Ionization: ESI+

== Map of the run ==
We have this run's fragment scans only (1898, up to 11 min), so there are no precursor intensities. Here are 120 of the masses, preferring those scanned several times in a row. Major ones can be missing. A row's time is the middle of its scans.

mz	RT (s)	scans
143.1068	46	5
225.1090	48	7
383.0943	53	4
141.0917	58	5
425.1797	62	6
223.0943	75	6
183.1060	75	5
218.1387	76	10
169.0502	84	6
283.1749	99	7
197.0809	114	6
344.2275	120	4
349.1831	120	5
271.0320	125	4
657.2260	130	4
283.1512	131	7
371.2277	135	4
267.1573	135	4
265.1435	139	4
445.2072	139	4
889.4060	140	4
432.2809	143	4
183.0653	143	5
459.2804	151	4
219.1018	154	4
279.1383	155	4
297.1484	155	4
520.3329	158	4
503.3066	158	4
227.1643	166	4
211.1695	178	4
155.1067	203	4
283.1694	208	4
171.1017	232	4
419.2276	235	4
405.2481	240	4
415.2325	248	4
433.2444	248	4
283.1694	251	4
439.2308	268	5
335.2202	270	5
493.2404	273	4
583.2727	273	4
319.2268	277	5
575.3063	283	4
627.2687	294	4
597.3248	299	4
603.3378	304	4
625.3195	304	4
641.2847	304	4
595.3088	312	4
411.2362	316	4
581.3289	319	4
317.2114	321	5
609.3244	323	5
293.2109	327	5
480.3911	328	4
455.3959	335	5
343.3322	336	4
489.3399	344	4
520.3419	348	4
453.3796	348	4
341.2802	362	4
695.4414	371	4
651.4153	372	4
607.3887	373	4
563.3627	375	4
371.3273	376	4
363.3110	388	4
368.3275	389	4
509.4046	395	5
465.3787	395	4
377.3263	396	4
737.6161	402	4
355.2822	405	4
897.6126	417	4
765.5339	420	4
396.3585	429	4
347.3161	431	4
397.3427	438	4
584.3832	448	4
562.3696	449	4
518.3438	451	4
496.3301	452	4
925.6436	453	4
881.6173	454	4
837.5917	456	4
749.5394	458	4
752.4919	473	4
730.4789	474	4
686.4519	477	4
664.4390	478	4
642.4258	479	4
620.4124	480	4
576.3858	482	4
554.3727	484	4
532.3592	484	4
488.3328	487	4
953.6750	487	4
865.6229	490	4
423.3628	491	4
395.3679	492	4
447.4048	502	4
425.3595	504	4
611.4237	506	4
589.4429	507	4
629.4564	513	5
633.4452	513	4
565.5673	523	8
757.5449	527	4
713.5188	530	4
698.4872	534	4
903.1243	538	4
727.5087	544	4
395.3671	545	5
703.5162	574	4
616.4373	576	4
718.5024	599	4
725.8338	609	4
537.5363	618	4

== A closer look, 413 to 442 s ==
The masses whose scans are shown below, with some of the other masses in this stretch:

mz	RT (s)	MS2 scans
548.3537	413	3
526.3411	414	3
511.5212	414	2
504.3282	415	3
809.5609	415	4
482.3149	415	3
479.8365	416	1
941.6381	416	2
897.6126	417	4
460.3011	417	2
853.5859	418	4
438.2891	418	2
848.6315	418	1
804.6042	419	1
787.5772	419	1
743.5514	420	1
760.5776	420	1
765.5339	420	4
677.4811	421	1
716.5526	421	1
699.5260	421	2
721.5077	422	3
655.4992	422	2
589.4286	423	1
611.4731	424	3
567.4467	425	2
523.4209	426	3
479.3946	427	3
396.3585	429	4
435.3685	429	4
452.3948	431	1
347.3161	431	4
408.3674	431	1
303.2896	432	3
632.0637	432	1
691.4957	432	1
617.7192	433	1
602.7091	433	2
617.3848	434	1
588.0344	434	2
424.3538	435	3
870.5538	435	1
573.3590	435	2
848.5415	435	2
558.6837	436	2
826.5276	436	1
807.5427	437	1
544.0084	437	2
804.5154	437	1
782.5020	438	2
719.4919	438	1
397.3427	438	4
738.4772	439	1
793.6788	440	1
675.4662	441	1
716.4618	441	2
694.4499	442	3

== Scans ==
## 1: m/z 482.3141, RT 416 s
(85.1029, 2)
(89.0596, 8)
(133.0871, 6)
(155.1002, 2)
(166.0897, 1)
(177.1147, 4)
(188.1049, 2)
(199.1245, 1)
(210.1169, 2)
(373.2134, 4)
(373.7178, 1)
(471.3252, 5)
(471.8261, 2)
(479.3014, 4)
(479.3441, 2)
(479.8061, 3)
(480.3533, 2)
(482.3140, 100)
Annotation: Fragments with one fitting formula: 89.0596 C4H9O2+. Often a marker: 89.0596 (polyethylene glycol unit); isomers are possible.

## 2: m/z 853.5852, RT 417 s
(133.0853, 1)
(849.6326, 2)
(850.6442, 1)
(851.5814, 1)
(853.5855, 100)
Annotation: Tentative composition C42H86NaO15+. Another ion of the same compound would help confirm this.

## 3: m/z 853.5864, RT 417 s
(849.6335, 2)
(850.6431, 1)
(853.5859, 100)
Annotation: Tentative composition C42H86NaO15+. Another ion of the same compound would help confirm this.

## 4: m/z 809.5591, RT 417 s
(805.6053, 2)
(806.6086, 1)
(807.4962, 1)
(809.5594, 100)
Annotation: Tentative composition C40H82NaO14+. Another ion of the same compound would help confirm this.

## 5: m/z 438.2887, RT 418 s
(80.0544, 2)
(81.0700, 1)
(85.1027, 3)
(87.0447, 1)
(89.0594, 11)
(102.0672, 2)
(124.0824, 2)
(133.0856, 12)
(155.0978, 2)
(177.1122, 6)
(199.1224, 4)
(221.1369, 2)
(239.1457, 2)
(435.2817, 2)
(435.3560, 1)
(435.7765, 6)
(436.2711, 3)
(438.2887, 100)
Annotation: Fragments with one fitting formula: 133.0856 C6H13O3+, 89.0594 C4H9O2+, 81.0700 C6H9+. Often a marker: 133.0856 (polyethylene glycol unit), 89.0594 (polyethylene glycol unit); isomers are possible.

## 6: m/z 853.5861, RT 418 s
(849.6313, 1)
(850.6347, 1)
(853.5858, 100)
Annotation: Tentative composition C42H86NaO15+. Another ion of the same compound would help confirm this.

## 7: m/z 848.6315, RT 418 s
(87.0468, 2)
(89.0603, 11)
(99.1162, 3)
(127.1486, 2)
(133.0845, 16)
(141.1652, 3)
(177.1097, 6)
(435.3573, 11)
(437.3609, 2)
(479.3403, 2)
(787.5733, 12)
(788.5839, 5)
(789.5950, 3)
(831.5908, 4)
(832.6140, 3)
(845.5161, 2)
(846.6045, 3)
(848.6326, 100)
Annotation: Tentative composition C42H90NO15+. A better scan would help confirm this.

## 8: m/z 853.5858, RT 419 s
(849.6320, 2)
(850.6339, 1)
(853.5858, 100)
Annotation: Tentative composition C42H86NaO15+. Another ion of the same compound would help confirm this.

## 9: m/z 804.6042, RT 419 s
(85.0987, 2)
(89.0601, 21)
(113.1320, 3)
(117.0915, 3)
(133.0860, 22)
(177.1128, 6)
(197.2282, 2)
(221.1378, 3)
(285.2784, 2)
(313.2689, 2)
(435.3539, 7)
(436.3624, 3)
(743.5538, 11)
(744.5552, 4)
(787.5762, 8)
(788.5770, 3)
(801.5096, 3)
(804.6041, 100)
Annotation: Tentative composition C40H86NO14+.
Peak formulas, by exact mass: m/z 89.0601 C4H9O2+ | m/z 113.1320 C8H17+ | m/z 117.0915 C6H13O2+ | m/z 133.0860 C6H13O3+ | m/z 177.1128 C8H17O4+ | m/z 221.1378 C10H21O5+ | m/z 285.2784 C18H37O2+ | m/z 436.3624 C23H50NO6+ | m/z 787.5762 C40H83O14+ loss of NH3 | m/z 804.6041 C40H86NO14+ (precursor)

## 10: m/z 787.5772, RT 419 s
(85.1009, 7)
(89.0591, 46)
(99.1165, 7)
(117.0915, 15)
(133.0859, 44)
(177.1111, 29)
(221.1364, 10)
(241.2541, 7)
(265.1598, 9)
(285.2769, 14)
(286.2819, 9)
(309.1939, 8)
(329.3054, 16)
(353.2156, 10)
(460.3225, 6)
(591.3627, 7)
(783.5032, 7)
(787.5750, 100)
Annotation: Likely formula C40H82O14 ([M+H]+, ion C40H83O14+). A better scan would help confirm this.
Chance of each structure for C40H82O14 [M+H]+: 25% CCCCCCCCCCCCCCOCCOCCOCCOCCOCCOCCOCCOCCOCCOCCOCCOCCOCCO | 75% other
Peak formulas, by exact mass: m/z 85.1009 C6H13+ | m/z 89.0591 C4H9O2+ | m/z 99.1165 C7H15+ | m/z 117.0915 C6H13O2+ | m/z 133.0859 C6H13O3+ | m/z 177.1111 C8H17O4+ | m/z 329.3054 C20H41O3+ | m/z 353.2156 C16H33O8+ | m/z 787.5750 C40H83O14+ (precursor)

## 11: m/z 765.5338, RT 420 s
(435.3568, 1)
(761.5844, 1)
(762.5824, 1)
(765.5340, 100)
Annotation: Tentative composition C38H78NaO13+. Another ion of the same compound would help confirm this.

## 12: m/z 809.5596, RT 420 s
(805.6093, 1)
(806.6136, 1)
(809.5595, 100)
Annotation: Elutes with scan 10, and the two masses fit one molecule, C40H82O14, as [M+H]+ there and [M+Na]+ here. That would make the ion C40H82NaO14+.

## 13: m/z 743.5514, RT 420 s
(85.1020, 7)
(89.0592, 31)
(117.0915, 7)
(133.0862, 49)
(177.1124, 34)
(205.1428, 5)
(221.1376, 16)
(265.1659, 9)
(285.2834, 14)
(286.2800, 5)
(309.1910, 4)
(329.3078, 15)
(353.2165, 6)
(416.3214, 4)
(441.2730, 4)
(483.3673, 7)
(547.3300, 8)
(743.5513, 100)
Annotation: Likely formula C38H78O13 ([M+H]+, ion C38H79O13+).
Chance of each structure for C38H78O13 [M+H]+: 46% CCCCCCCCCCCCCCOCCOCCOCCOCCOCCOCCOCCOCCOCCOCCOCCOCCO | 54% other
Peak formulas, by exact mass: m/z 85.1020 C6H13+ | m/z 89.0592 C4H9O2+ | m/z 117.0915 C6H13O2+ | m/z 133.0862 C6H13O3+ | m/z 177.1124 C8H17O4+ | m/z 205.1428 C10H21O4+ | m/z 221.1376 C10H21O5+ | m/z 309.1910 C14H29O7+ | m/z 353.2165 C16H33O8+ | m/z 547.3300 C24H51O13+ | m/z 743.5513 C38H79O13+ (precursor)

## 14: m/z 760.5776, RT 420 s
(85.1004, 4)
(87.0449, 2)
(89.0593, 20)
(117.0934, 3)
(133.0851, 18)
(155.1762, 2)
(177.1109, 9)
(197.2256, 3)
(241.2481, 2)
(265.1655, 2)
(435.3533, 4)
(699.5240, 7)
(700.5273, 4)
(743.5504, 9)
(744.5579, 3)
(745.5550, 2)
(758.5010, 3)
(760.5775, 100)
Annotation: Elutes with scan 13, and the two masses fit one molecule, C38H78O13, as [M+H]+ there and [M+NH4]+ here. [M+NH4]+ of C38H78O13; a weak lead is CCCCCCCCCCCCCCOCCOCCOCCOCCOCCOCCOCCOCCOCCOCCOCCOCCO or something close to it.
Chance of each structure for C38H78O13 [M+NH4]+: 40% CCCCCCCCCCCCCCOCCOCCOCCOCCOCCOCCOCCOCCOCCOCCOCCOCCO | 60% other
Peak formulas, by exact mass: m/z 85.1004 C6H13+ | m/z 89.0593 C4H9O2+ | m/z 133.0851 C6H13O3+ | m/z 177.1109 C8H17O4+ | m/z 197.2256 C14H29+ | m/z 699.5240 C36H75O12+ loss of C2H7NO | m/z 743.5504 C38H79O13+ loss of NH3 | m/z 760.5775 C38H82NO13+ (precursor)

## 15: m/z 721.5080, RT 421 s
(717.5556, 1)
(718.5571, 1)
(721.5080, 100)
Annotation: Ion formula C36H74NaO12+; adduct and structure open. Another ion of the same compound would help confirm this.

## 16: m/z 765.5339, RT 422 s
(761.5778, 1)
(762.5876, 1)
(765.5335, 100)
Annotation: Comes out with scan 14, and together they fit one molecule, C38H78O13, as [M+NH4]+ there and [M+Na]+ here. The ion is then C38H78NaO13+.

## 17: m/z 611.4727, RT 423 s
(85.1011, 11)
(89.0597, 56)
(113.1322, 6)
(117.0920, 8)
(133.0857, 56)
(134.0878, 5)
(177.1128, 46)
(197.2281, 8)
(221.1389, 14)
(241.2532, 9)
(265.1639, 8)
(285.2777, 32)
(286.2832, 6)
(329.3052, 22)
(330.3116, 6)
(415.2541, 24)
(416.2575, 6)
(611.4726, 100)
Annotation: [M+H]+ of C32H66O10; probably CCCCCCCCCCCCCCOCCOCCOCCOCCOCCOCCOCCOCCOCCO or a near isomer.
Peak formulas, by exact mass: m/z 85.1011 C6H13+ | m/z 89.0597 C4H9O2+ | m/z 113.1322 C8H17+ | m/z 133.0857 C6H13O3+ | m/z 177.1128 C8H17O4+ | m/z 221.1389 C10H21O5+ | m/z 241.2532 C16H33O+ | m/z 265.1639 C12H25O6+ | m/z 285.2777 C18H37O2+ | m/z 329.3052 C20H41O3+ | m/z 415.2541 C18H39O10+ | m/z 611.4726 C32H67O10+ (precursor)

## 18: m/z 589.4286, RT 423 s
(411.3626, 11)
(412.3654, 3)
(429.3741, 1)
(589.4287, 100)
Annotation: Tentative composition C30H62NaO9+. Another ion of the same compound would help confirm this.

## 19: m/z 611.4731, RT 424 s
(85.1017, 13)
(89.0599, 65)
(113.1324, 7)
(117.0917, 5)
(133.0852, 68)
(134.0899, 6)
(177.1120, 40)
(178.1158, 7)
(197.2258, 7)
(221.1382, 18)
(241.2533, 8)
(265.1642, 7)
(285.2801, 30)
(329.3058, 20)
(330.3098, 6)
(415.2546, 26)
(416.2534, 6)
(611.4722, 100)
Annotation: [M+H]+ of C32H66O10; probably CCCCCCCCCCCCCCOCCOCCOCCOCCOCCOCCOCCOCCOCCO or a near isomer.
Peak formulas, by exact mass: m/z 85.1017 C6H13+ | m/z 89.0599 C4H9O2+ | m/z 113.1324 C8H17+ | m/z 117.0917 C6H13O2+ | m/z 133.0852 C6H13O3+ | m/z 177.1120 C8H17O4+ | m/z 197.2258 C14H29+ | m/z 221.1382 C10H21O5+ | m/z 241.2533 C16H33O+ | m/z 265.1642 C12H25O6+ | m/z 329.3058 C20H41O3+ | m/z 415.2546 C18H39O10+ | m/z 611.4722 C32H67O10+ (precursor)

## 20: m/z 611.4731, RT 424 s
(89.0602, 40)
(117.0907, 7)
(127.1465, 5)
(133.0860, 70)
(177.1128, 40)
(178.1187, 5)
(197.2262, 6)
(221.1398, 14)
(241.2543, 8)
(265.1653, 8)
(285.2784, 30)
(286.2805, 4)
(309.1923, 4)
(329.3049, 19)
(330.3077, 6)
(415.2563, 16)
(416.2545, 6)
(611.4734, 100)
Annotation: [M+H]+ of C32H66O10; probably CCCCCCCCCCCCCCOCCOCCOCCOCCOCCOCCOCCOCCOCCO or a near isomer. Likely class: Organooxygen compounds.
Peak formulas, by exact mass: m/z 89.0602 C4H9O2+ | m/z 117.0907 C6H13O2+ | m/z 133.0860 C6H13O3+ | m/z 197.2262 C14H29+ | m/z 265.1653 C12H25O6+ | m/z 285.2784 C18H37O2+ | m/z 329.3049 C20H41O3+ | m/z 611.4734 C32H67O10+ (precursor)

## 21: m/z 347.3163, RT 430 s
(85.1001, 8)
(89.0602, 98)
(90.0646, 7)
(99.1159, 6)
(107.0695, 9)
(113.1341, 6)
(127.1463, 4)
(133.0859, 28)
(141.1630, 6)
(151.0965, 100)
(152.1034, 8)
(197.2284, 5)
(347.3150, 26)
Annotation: [M+H]+ of C20H42O4; probably 2-[2-(2-tetradecoxyethoxy)ethoxy]ethanol, CCCCCCCCCCCCCCOCCOCCOCCO or a near isomer.
Peak formulas, by exact mass: m/z 85.1001 C6H13+ | m/z 99.1159 C7H15+ | m/z 107.0695 C4H11O3+ | m/z 141.1630 C10H21+ | m/z 151.0965 C6H15O4+ | m/z 347.3150 C20H43O4+ (precursor)

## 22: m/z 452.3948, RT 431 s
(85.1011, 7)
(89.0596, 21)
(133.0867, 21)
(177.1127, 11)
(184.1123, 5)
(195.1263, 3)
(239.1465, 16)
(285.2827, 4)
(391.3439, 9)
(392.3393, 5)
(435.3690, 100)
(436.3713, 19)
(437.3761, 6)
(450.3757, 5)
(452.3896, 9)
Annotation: Tentative composition C24H54NO6+. A better scan would help confirm this.
Chance of each structure for C24H50O6 [M+NH4]+: 25% CCCCCCCCCCCCCCOCCOCCOCCOCCOCCO | 75% other
Peak formulas, by exact mass: m/z 85.1011 C6H13+ | m/z 435.3690 C24H51O6+ loss of NH3 | m/z 452.3896 C24H54NO6+ (precursor)

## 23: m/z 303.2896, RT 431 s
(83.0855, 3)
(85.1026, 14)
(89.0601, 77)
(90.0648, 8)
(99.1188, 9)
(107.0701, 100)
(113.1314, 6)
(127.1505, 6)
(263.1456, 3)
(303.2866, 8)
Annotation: Tentative composition C18H39O3+. A better scan would help confirm this.
Chance of each structure for C18H38O3 [M+H]+: 10% 2-(2-tetradecoxyethoxy)ethanol, CCCCCCCCCCCCCCOCCOCCO | 6% 2-methoxy-3-tetradecoxypropan-1-ol, CCCCCCCCCCCCCCOCC(CO)OC | 5% 2-(2-tetradecan-4-yloxyethoxy)ethanol, CCCCCCCCCCC(CCC)OCCOCCO | 3% 2-(2-tetradecan-7-yloxyethoxy)ethanol, CCCCCCCC(CCCCCC)OCCOCCO | 3% 2-[2-(8-ethyldodecan-6-yloxy)ethoxy]ethanol, CCCCCC(CC(CC)CCCC)OCCOCCO | 73% other
Peak formulas, by exact mass: m/z 107.0701 C4H11O3+ | m/z 113.1314 C8H17+ | m/z 303.2866 C18H39O3+ (precursor)

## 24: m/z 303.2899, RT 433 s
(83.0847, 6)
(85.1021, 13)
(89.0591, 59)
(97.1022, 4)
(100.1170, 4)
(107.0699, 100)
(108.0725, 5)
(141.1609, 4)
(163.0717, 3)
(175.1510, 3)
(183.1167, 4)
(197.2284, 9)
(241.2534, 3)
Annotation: Tentative composition C18H39O3+. A better scan would help confirm this.
Chance of each structure for C18H38O3 [M+H]+: 10% 2-(2-tetradecoxyethoxy)ethanol, CCCCCCCCCCCCCCOCCOCCO | 6% 2-methoxy-3-tetradecoxypropan-1-ol, CCCCCCCCCCCCCCOCC(CO)OC | 5% 2-(2-tetradecan-4-yloxyethoxy)ethanol, CCCCCCCCCCC(CCC)OCCOCCO | 3% 2-(2-tetradecan-7-yloxyethoxy)ethanol, CCCCCCCC(CCCCCC)OCCOCCO | 3% 2-[2-(8-ethyldodecan-6-yloxy)ethoxy]ethanol, CCCCCC(CC(CC)CCCC)OCCOCCO | 73% other
Peak formulas, by exact mass: m/z 83.0847 C6H11+ | m/z 107.0699 C4H11O3+

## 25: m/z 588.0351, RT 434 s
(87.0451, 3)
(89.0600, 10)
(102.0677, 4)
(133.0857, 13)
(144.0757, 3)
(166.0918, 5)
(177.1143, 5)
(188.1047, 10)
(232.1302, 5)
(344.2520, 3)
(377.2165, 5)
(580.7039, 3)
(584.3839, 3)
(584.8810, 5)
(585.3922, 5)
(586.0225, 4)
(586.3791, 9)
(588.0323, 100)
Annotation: Fragments with one fitting formula: 133.0857 C6H13O3+, 89.0600 C4H9O2+. Often a marker: 133.0857 (polyethylene glycol unit), 89.0600 (polyethylene glycol unit); isomers are possible.

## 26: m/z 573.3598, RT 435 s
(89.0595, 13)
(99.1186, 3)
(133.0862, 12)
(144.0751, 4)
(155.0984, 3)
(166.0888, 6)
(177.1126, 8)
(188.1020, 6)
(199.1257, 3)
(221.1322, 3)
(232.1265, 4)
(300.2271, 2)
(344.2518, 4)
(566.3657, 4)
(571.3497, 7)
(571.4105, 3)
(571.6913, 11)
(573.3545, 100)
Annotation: Fragments with one fitting formula: 133.0862 C6H13O3+, 89.0595 C4H9O2+. Often a marker: 133.0862 (polyethylene glycol unit), 89.0595 (polyethylene glycol unit); isomers are possible.

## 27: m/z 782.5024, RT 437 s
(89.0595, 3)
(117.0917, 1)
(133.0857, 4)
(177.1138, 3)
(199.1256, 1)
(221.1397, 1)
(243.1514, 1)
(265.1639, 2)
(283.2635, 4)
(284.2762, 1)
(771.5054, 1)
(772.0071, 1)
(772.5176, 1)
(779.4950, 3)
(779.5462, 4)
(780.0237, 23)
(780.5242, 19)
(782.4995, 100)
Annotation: Fragments with one fitting formula: 133.0857 C6H13O3+, 89.0595 C4H9O2+. Often a marker: 133.0857 (polyethylene glycol unit); isomers are possible.

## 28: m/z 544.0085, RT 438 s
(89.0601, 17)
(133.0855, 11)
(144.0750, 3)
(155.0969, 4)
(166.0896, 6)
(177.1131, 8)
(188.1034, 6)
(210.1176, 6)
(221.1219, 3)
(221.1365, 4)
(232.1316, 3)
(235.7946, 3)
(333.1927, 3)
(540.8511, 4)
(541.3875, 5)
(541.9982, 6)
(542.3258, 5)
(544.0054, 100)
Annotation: Fragments with one fitting formula: 133.0855 C6H13O3+, 89.0601 C4H9O2+. Often a marker: 133.0855 (polyethylene glycol unit), 89.0601 (polyethylene glycol unit); isomers are possible.

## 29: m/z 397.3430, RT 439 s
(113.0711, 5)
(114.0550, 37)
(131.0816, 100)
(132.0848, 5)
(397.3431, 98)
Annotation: Likely formula C23H44N2O3 ([M+H]+, ion C23H45N2O3+).
Chance of each structure for C23H44N2O3 [M+H]+: 16% CCCCCCCCCCCCCCCCCC(=O)NCCN1CCOC1=O (in silico) | 84% other
Peak formulas, by exact mass: m/z 113.0711 C5H9N2O+ | m/z 114.0550 C5H8NO2+ | m/z 131.0816 C5H11N2O2+ | m/z 397.3431 C23H45N2O3+ (precursor)

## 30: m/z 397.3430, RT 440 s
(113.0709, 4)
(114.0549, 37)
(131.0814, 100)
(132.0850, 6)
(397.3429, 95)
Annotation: Likely formula C23H44N2O3 ([M+H]+, ion C23H45N2O3+).
Chance of each structure for C23H44N2O3 [M+H]+: 16% CCCCCCCCCCCCCCCCCC(=O)NCCN1CCOC1=O (in silico) | 84% other
Peak formulas, by exact mass: m/z 114.0549 C5H8NO2+ | m/z 131.0814 C5H11N2O2+ | m/z 397.3429 C23H45N2O3+ (precursor)

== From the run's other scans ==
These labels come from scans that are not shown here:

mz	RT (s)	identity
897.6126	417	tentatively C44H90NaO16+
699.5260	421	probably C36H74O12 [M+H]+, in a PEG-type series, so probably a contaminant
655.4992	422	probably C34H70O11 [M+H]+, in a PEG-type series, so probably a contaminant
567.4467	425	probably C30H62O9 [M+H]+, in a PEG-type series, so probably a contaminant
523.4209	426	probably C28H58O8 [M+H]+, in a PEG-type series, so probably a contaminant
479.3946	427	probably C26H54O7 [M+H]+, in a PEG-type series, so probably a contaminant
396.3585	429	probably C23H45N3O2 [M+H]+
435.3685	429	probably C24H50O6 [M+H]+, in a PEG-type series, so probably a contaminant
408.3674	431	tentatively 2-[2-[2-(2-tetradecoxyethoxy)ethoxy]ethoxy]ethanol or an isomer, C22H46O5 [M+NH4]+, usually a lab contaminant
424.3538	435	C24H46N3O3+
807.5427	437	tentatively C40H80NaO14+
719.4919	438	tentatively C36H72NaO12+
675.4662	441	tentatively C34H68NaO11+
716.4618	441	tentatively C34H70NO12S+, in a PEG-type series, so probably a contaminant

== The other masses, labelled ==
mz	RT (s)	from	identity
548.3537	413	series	probably a PEG-type polymer or detergent, one of a series 44.026 Da apart in neutral mass
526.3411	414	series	probably a PEG-type polymer or detergent, one of a series 44.026 Da apart in neutral mass
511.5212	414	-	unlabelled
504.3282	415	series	probably a PEG-type polymer or detergent, one of a series 44.026 Da apart in neutral mass
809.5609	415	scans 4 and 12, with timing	probably [M+Na]+ of the molecule that gives 787.5772 (C40H82O14), in a PEG-type series, so probably a contaminant
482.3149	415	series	probably a PEG-type polymer or detergent, one of a series 44.026 Da apart in neutral mass
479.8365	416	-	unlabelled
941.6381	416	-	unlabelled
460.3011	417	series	probably a PEG-type polymer or detergent, one of a series 44.026 Da apart in neutral mass
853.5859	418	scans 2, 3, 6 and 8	tentatively C42H86NaO15+
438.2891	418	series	probably a PEG-type polymer or detergent, one of a series 44.026 Da apart in neutral mass
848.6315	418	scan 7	tentatively C42H90NO15+
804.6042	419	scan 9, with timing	probably [M+NH4]+ of the molecule that gives 787.5772 (C40H82O14), in a PEG-type series, so probably a contaminant
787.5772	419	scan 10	probably C40H82O14 [M+H]+, in a PEG-type series, so probably a contaminant
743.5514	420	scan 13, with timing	probably [M+H]+ of the molecule that gives 760.5776 (C38H78O13), usually a lab contaminant
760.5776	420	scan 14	tentatively CCCCCCCCCCCCCCOCCOCCOCCOCCOCCOCCOCCOCCOCCOCCOCCOCCO or an isomer, C38H78O13 [M+NH4]+, usually a lab contaminant
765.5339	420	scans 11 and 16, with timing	probably [M+Na]+ of the molecule that gives 760.5776 (C38H78O13), usually a lab contaminant
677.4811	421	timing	probably [M+Na]+ of the molecule that gives 655.4992 (C34H70O11), in a PEG-type series, so probably a contaminant
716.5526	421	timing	probably [M+NH4]+ of the molecule that gives 699.5260 (C36H74O12), in a PEG-type series, so probably a contaminant
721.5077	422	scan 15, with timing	probably [M+Na]+ of the molecule that gives 699.5260 (C36H74O12), in a PEG-type series, so probably a contaminant
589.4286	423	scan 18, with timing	probably [M+Na]+ of the molecule that gives 567.4467 (C30H62O9), in a PEG-type series, so probably a contaminant
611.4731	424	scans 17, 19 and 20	likely CCCCCCCCCCCCCCOCCOCCOCCOCCOCCOCCOCCOCCOCCO or an isomer, C32H66O10 [M+H]+, usually a lab contaminant
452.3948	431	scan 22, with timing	probably [M+NH4]+ of the molecule that gives 435.3685 (C24H50O6), in a PEG-type series, so probably a contaminant
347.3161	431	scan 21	likely 2-[2-(2-tetradecoxyethoxy)ethoxy]ethanol or an isomer, C20H42O4 [M+H]+, usually a lab contaminant
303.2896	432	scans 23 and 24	tentatively C18H39O3+
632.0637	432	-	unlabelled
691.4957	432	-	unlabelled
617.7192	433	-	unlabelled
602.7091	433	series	probably a PEG-type polymer or detergent, one of a series 44.026 Da apart in neutral mass
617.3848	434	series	probably a PEG-type polymer or detergent, one of a series 44.026 Da apart in neutral mass
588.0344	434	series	probably a PEG-type polymer or detergent, one of a series 44.026 Da apart in neutral mass
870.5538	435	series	probably a PEG-type polymer or detergent, one of a series 44.026 Da apart in neutral mass
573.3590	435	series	probably a PEG-type polymer or detergent, one of a series 44.026 Da apart in neutral mass
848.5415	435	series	probably a PEG-type polymer or detergent, one of a series 44.026 Da apart in neutral mass
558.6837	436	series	probably a PEG-type polymer or detergent, one of a series 44.026 Da apart in neutral mass
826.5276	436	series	probably a PEG-type polymer or detergent, one of a series 44.026 Da apart in neutral mass
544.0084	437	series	probably a PEG-type polymer or detergent, one of a series 44.026 Da apart in neutral mass
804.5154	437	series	probably a PEG-type polymer or detergent, one of a series 44.026 Da apart in neutral mass
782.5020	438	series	probably a PEG-type polymer or detergent, one of a series 44.026 Da apart in neutral mass
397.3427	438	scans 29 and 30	probably C23H44N2O3 [M+H]+
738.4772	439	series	probably a PEG-type polymer or detergent, one of a series 44.026 Da apart in neutral mass
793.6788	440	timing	probably [2M+H]+ of the molecule that gives 397.3427 (C23H44N2O3)
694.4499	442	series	probably a PEG-type polymer or detergent, one of a series 44.026 Da apart in neutral mass

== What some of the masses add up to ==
- At 419 s, 3 masses probably come from one molecule, C40H82O14, in a PEG-type series, so probably a contaminant: 787.5772 [M+H]+, 809.5609 [M+Na]+ and 804.6042 [M+NH4]+.
- At 420 s, 3 masses probably come from one molecule, tentatively CCCCCCCCCCCCCCOCCOCCOCCOCCOCCOCCOCCOCCOCCOCCOCCOCCO or an isomer (C38H78O13), usually a lab contaminant: 760.5776 [M+NH4]+, 743.5514 [M+H]+ and 765.5339 [M+Na]+.
- At 421 s, 3 masses probably come from one molecule, C36H74O12, in a PEG-type series, so probably a contaminant: 699.5260 [M+H]+, 721.5077 [M+Na]+ and 716.5526 [M+NH4]+.
- At 422 s, 2 masses probably come from one molecule, C34H70O11, in a PEG-type series, so probably a contaminant: 655.4992 [M+H]+ and 677.4811 [M+Na]+.
- At 425 s, 2 masses probably come from one molecule, C30H62O9, in a PEG-type series, so probably a contaminant: 567.4467 [M+H]+ and 589.4286 [M+Na]+.
- At 429 s, 2 masses probably come from one molecule, C24H50O6, in a PEG-type series, so probably a contaminant: 435.3685 [M+H]+ and 452.3948 [M+NH4]+.
- At 438 s, 2 masses probably come from one molecule, C23H44N2O3: 397.3427 [M+H]+ and 793.6788 [2M+H]+.